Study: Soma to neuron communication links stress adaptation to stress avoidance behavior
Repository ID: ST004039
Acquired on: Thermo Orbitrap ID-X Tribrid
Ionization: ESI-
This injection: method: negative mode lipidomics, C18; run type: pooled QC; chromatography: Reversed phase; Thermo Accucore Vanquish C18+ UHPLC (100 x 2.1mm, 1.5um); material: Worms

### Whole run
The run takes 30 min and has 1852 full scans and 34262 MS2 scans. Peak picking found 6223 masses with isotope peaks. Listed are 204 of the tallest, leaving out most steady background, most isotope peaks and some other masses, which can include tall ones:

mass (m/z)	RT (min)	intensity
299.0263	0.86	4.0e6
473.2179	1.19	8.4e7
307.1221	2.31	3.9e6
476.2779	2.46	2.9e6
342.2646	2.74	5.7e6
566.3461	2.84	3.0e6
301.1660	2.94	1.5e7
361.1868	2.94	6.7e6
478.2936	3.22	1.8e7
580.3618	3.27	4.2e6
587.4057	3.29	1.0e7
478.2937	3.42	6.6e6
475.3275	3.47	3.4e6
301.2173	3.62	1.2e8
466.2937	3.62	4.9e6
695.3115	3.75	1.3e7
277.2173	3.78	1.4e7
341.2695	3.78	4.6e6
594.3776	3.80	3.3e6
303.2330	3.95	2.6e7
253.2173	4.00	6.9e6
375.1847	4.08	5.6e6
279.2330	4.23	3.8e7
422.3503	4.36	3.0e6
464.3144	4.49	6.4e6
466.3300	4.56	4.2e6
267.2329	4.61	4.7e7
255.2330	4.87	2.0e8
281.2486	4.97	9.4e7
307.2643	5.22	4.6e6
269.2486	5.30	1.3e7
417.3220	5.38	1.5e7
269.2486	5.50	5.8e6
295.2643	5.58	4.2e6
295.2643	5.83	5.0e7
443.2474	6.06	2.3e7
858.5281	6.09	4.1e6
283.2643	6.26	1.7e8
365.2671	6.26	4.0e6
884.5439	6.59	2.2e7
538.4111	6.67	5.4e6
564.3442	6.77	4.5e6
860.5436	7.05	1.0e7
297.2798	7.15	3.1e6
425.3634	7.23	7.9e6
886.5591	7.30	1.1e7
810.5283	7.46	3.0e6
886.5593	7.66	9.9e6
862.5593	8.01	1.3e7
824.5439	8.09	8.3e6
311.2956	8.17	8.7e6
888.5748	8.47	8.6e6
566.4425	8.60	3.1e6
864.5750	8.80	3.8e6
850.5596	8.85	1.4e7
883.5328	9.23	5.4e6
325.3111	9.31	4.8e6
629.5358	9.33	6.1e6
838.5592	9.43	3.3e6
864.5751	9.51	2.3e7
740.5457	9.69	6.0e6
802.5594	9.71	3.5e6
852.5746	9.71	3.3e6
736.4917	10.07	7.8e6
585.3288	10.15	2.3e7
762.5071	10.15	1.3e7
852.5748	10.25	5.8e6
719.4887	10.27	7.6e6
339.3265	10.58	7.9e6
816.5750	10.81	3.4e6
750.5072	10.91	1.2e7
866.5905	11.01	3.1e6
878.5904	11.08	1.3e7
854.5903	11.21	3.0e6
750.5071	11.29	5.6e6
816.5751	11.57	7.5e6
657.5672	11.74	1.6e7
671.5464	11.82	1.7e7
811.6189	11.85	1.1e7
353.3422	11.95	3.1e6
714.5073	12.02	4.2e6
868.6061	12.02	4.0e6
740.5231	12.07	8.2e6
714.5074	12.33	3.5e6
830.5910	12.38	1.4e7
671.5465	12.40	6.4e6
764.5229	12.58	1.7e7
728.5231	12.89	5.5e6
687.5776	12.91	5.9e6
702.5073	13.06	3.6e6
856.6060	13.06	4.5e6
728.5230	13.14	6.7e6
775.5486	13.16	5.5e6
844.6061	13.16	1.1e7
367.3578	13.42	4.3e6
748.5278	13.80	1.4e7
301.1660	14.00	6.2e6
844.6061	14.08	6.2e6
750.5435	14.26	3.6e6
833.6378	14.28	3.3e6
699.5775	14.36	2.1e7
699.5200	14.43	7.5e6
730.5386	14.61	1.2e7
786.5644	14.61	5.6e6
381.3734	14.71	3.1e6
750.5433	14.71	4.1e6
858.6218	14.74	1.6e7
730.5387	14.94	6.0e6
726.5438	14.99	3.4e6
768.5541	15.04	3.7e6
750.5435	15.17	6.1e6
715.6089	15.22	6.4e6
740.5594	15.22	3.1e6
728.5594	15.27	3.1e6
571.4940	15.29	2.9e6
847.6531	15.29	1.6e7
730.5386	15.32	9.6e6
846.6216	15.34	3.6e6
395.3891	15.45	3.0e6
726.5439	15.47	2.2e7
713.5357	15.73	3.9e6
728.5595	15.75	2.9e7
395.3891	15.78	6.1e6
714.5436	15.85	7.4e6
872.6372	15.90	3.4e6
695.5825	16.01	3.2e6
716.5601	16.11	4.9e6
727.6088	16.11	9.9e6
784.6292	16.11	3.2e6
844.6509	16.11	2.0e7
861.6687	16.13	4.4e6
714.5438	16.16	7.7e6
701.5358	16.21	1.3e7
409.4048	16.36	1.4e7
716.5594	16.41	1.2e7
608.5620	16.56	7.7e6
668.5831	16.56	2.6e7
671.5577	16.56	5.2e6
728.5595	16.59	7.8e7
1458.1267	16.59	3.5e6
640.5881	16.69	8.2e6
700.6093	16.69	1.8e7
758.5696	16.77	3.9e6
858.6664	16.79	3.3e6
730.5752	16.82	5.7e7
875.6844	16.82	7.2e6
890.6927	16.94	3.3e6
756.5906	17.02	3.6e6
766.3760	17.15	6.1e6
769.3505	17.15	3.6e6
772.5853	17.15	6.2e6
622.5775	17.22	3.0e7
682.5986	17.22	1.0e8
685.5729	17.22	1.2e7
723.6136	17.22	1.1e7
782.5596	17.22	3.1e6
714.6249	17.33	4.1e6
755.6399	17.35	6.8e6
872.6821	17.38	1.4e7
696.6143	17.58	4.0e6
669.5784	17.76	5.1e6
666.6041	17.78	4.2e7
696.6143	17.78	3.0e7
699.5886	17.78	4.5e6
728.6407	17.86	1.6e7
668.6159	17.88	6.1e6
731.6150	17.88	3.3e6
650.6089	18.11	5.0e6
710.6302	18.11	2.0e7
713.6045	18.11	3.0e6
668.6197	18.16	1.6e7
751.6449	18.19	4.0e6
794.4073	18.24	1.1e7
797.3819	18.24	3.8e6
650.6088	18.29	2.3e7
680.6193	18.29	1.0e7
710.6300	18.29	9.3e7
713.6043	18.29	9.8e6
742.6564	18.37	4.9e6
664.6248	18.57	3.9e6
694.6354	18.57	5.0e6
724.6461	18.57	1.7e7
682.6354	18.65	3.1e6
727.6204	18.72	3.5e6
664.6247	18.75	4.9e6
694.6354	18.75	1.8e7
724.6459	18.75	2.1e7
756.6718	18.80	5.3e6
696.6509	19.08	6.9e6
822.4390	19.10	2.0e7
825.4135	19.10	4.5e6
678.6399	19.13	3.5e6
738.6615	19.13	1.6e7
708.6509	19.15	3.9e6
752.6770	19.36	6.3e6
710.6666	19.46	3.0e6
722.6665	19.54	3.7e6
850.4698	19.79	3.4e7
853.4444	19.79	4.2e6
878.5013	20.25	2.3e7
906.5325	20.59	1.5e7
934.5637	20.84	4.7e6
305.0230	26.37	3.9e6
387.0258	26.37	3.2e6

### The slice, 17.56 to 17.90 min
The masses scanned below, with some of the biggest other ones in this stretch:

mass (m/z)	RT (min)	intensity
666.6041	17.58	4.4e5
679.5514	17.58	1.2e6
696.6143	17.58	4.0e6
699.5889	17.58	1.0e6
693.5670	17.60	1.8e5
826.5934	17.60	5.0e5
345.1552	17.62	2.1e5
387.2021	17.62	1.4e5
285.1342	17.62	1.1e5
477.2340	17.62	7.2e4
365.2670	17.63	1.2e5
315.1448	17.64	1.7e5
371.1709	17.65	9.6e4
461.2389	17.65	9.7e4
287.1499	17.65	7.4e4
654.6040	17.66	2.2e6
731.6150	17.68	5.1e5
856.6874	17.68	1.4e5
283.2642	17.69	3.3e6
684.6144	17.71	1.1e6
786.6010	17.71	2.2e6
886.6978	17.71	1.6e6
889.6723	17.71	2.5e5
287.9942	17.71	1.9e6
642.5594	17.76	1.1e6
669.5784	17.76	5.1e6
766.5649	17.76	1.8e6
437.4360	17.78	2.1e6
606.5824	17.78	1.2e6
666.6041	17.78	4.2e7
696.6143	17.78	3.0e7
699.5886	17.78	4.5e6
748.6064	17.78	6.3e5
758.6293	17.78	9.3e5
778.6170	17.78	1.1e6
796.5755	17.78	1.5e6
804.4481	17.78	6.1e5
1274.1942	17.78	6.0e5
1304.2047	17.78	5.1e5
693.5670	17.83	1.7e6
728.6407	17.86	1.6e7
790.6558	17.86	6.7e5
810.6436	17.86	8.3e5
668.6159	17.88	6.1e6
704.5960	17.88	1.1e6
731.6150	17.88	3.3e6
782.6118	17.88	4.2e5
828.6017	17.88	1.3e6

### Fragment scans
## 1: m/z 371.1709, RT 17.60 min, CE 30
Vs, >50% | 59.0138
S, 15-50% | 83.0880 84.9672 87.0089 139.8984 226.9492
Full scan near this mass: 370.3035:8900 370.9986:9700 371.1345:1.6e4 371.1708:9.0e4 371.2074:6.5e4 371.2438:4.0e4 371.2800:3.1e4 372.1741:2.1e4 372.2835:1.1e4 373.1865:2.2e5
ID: The ion is C18H27O8-. A better scan would help confirm this. (p = 0.97) The spectrum may be mixed.
Fragment ions:
- 87.0089: C3H3O3-
- 59.0138: C2H3O2-

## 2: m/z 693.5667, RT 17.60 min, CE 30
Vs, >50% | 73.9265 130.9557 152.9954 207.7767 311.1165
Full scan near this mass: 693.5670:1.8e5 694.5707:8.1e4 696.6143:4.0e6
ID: Reads as inorganic or metal-containing ion. (p = 0.65)

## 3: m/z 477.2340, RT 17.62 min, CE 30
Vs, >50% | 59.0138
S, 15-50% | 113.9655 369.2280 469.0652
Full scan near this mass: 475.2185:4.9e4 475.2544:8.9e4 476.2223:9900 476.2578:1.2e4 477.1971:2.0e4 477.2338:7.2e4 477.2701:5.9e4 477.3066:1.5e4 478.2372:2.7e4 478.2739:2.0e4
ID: Ion formula probably C22H37O11-. (p = 0.50) The spectrum may be mixed.
Fragment ions:
- 369.2280: C20H33O6-
- 59.0138: C2H3O2-

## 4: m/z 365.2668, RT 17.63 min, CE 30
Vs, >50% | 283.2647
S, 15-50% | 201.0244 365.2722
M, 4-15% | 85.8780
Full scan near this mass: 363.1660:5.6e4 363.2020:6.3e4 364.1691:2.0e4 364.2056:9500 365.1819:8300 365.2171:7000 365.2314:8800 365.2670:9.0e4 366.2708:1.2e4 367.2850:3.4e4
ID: Ion formula probably C20H38NaO4-. This ion alone may not settle the call. (p = 0.73).
Fragment ions:
- 283.2647: C18H35O2-

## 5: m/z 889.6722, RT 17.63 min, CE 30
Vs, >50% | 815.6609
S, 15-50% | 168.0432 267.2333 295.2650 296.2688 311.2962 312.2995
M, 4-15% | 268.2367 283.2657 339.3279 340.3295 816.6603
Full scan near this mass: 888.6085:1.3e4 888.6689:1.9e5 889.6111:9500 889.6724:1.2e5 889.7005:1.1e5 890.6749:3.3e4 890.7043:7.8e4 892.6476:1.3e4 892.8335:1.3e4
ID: Ion formula probably C49H95NO10P-. What was isolated is the M+1 isotope of that ion.

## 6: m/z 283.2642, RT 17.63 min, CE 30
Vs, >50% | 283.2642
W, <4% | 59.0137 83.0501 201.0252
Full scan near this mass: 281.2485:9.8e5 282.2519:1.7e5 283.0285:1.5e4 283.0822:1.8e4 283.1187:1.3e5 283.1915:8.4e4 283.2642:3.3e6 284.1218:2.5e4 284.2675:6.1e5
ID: Ion formula probably C18H35O2-. (p = 0.85).
Fragment ions:
- 283.2642: C18H35O2- (precursor)
- 83.0501: C5H7O-
- 59.0137: C2H3O2-

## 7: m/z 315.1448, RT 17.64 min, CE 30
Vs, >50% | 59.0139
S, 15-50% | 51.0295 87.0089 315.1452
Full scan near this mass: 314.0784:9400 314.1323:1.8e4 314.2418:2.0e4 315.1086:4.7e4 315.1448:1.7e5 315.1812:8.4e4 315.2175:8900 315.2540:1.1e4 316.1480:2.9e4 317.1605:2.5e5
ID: Ion formula probably C15H23O7-. A better scan would help confirm this. (p = 0.87) The spectrum may be mixed.
Fragment ions:
- 315.1452: C15H23O7- (precursor)
- 87.0089: C3H3O3-
- 59.0139: C2H3O2-

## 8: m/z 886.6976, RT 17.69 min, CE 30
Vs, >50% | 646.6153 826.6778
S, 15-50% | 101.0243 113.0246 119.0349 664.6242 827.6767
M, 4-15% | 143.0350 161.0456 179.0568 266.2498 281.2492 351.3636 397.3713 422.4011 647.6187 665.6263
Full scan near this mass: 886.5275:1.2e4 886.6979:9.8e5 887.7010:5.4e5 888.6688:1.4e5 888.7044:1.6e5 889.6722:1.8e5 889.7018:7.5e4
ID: Likely formula C48H93NO9 ([M+CH3COO]-, ion C50H96NO11-). (p = 0.98). Likely class: Sphingolipids.
Fragment ions:
- 826.6778: C48H92NO9-
- 664.6242: C42H82NO4-
- 646.6153: C42H80NO3-
- 422.4011: C27H52NO2-
- 351.3636: C24H47O-
- 281.2492: C18H33O2-
- 266.2498: C17H32NO-
- 179.0568: C6H11O6-
- 161.0456: C6H9O5-
- 143.0350: C6H7O4-
- 119.0349: C4H7O4-
- 113.0246: C5H5O3-
- 101.0243: C4H5O3-

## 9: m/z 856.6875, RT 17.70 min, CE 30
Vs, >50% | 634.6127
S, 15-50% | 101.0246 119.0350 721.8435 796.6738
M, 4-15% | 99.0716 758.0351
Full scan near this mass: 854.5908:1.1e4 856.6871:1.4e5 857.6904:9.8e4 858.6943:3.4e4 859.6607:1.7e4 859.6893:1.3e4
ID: Lipid HexCer 41:1;O2 (C47H91NO8, [M+CH3COO]-); chains and positions are not fixed. (p = 0.97).
Fragment ions:
- 634.6127: C41H80NO3-
- 119.0350: C4H7O4-
- 101.0246: C4H5O3-

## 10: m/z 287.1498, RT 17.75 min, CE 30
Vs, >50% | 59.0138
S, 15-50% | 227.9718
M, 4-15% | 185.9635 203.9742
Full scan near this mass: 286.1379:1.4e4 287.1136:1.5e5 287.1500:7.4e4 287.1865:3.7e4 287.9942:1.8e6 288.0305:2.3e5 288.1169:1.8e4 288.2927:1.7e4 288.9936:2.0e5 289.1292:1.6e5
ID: Ion formula probably C14H23O6-. (p = 0.57) The spectrum may be mixed.
Fragment ions:
- 59.0138: C2H3O2-

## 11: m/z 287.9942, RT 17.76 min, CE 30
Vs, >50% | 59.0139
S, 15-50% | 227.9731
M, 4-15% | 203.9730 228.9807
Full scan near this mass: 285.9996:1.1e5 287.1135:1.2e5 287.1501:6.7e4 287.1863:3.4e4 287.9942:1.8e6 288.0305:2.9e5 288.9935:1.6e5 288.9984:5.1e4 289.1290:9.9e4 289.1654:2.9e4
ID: Neutral losses: C2H4O2 to 227.9731. Candidate ion formulas, none certain: C8H8N3O5P2- 0.49.

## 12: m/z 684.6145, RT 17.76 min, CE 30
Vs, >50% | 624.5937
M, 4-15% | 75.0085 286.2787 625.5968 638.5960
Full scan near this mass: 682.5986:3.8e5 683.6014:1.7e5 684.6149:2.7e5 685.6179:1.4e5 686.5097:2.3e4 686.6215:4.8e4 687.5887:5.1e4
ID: Tentatively the lipid Cer 39:0;O3 (C39H79NO4, [M+CH3COO]-). (p = 0.53).
Fragment ions:
- 624.5937: C39H78NO4-
- 75.0085: C2H3O3-

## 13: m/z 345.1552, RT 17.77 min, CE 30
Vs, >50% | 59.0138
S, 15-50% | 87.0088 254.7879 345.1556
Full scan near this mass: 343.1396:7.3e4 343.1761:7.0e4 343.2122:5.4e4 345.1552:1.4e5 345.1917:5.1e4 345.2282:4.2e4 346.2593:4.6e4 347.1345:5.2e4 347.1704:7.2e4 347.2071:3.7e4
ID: Ion formula probably C16H25O8-. (p = 0.90).
Fragment ions:
- 345.1556: C16H25O8- (precursor)
- 87.0088: C3H3O3-
- 59.0138: C2H3O2-

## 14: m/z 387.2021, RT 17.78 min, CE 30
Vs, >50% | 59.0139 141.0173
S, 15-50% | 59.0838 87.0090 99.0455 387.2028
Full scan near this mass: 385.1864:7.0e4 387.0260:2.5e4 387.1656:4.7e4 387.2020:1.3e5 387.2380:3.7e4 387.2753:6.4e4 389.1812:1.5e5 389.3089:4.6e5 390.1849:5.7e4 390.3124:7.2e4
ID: Ion formula probably C19H31O8-. (p = 0.64) The spectrum may be mixed.
Fragment ions:
- 387.2028: C19H31O8- (precursor)
- 99.0455: C5H7O2-
- 87.0090: C3H3O3-
- 59.0139: C2H3O2-

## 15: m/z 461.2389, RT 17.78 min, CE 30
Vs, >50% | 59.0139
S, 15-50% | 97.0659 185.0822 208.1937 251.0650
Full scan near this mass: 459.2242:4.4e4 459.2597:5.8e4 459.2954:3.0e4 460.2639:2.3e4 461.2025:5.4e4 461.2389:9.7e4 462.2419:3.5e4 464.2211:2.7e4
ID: Ion formula probably C22H37O10-. (p = 0.68).
Fragment ions:
- 185.0822: C9H13O4-
- 97.0659: C6H9O-
- 59.0139: C2H3O2-

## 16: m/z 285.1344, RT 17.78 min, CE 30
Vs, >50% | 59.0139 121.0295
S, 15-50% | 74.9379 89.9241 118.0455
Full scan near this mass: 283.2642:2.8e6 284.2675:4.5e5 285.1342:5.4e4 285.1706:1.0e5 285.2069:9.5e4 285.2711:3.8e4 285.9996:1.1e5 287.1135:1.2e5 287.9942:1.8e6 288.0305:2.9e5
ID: Ion formula probably C14H21O6-. (p = 0.72) The spectrum may be mixed.
Fragment ions:
- 121.0295: C7H5O2-
- 59.0139: C2H3O2-

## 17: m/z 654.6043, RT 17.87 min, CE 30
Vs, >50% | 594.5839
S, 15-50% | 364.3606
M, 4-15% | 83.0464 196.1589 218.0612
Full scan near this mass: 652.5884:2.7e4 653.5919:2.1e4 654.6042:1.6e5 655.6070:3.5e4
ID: The ion is C40H80NO5-. (p = 0.90). Likely class: Sphingolipids.
Fragment ions:
- 594.5839: C38H76NO3-

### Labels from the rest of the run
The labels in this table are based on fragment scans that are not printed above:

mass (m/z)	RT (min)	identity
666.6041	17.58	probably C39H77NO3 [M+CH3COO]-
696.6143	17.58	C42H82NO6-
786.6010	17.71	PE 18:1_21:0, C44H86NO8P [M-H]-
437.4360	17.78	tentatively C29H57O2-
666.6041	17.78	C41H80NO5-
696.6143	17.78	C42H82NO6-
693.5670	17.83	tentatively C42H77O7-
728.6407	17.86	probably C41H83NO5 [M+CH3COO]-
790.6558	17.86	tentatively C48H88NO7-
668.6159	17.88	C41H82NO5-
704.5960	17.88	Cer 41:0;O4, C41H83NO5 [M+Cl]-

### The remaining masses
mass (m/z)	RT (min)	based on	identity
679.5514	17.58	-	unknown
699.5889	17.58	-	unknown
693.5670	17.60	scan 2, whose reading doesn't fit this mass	unknown
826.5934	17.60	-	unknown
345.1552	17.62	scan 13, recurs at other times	tentatively C16H25O8- (perhaps background, or a peak's tail)
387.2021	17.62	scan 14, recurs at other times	tentatively C19H31O8- (the spectrum may be mixed) (perhaps background, or a peak's tail)
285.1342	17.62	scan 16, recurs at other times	tentatively C14H21O6- (the spectrum may be mixed) (perhaps background, or a peak's tail)
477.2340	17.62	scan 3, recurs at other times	tentatively C22H37O11- (the spectrum may be mixed) (perhaps background, or a peak's tail)
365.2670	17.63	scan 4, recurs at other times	tentatively C20H38NaO4- (perhaps background, or a peak's tail)
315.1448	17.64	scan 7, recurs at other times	tentatively C15H23O7- (the spectrum may be mixed) (perhaps background, or a peak's tail)
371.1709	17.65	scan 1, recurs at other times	probably C18H27O8- (the spectrum may be mixed) (perhaps background, or a peak's tail)
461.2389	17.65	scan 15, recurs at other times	tentatively C22H37O10- (perhaps background, or a peak's tail)
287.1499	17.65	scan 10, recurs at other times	tentatively C14H23O6- (the spectrum may be mixed) (perhaps background, or a peak's tail)
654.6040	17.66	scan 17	C40H80NO5-
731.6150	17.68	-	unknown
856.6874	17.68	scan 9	HexCer 41:1;O2, C47H91NO8 [M+CH3COO]-
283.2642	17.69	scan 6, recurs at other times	tentatively C18H35O2- (perhaps background, or a peak's tail)
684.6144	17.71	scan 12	tentatively Cer 39:0;O3, C39H79NO4 [M+CH3COO]-
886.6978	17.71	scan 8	probably C48H93NO9 [M+CH3COO]-
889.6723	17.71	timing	probably [M+NO3]- of the molecule that gives 886.6978 (C48H93NO9)
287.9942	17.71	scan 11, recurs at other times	unknown (perhaps background, or a peak's tail)
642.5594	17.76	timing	probably [M+Cl]- of the molecule that gives 666.6041 (C39H77NO3)
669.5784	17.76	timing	probably [M+NO3]- of the molecule that gives 666.6041 (C39H77NO3)
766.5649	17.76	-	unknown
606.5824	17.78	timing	probably [M-H]- of the molecule that gives 666.6041 (C39H77NO3)
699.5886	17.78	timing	probably [M+NO3]- of the molecule that gives 696.6143 (C40H79NO4)
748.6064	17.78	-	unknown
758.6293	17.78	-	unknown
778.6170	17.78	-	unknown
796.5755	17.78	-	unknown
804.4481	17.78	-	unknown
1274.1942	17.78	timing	probably [2M-H]- of the molecule that gives 696.6143 (C40H79NO4)
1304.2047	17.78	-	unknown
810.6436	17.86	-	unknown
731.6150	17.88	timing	probably [M+NO3]- of the molecule that gives 704.5960 (Cer 41:0;O4)
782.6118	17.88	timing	probably [M+CF3COO]- of the molecule that gives 704.5960 (Cer 41:0;O4)
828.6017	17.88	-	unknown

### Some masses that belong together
- At 17.71 min, 2 masses probably come from one molecule, C48H93NO9: 886.6978 [M+CH3COO]- and 889.6723 [M+NO3]-.
- At 17.78 min, 4 masses probably come from one molecule, C39H77NO3: 666.6041 [M+CH3COO]-, 606.5824 [M-H]-, 642.5594 [M+Cl]- and 669.5784 [M+NO3]-.
- At 17.78 min, 3 masses probably come from one molecule, C40H79NO4: 696.6143 [M+CH3COO]-, 699.5886 [M+NO3]- and 1274.1942 [2M-H]-.
- At 17.88 min, 3 masses probably come from one molecule, Cer 41:0;O4 (C41H83NO5): 704.5960 [M+Cl]-, 731.6150 [M+NO3]- and 782.6118 [M+CF3COO]-.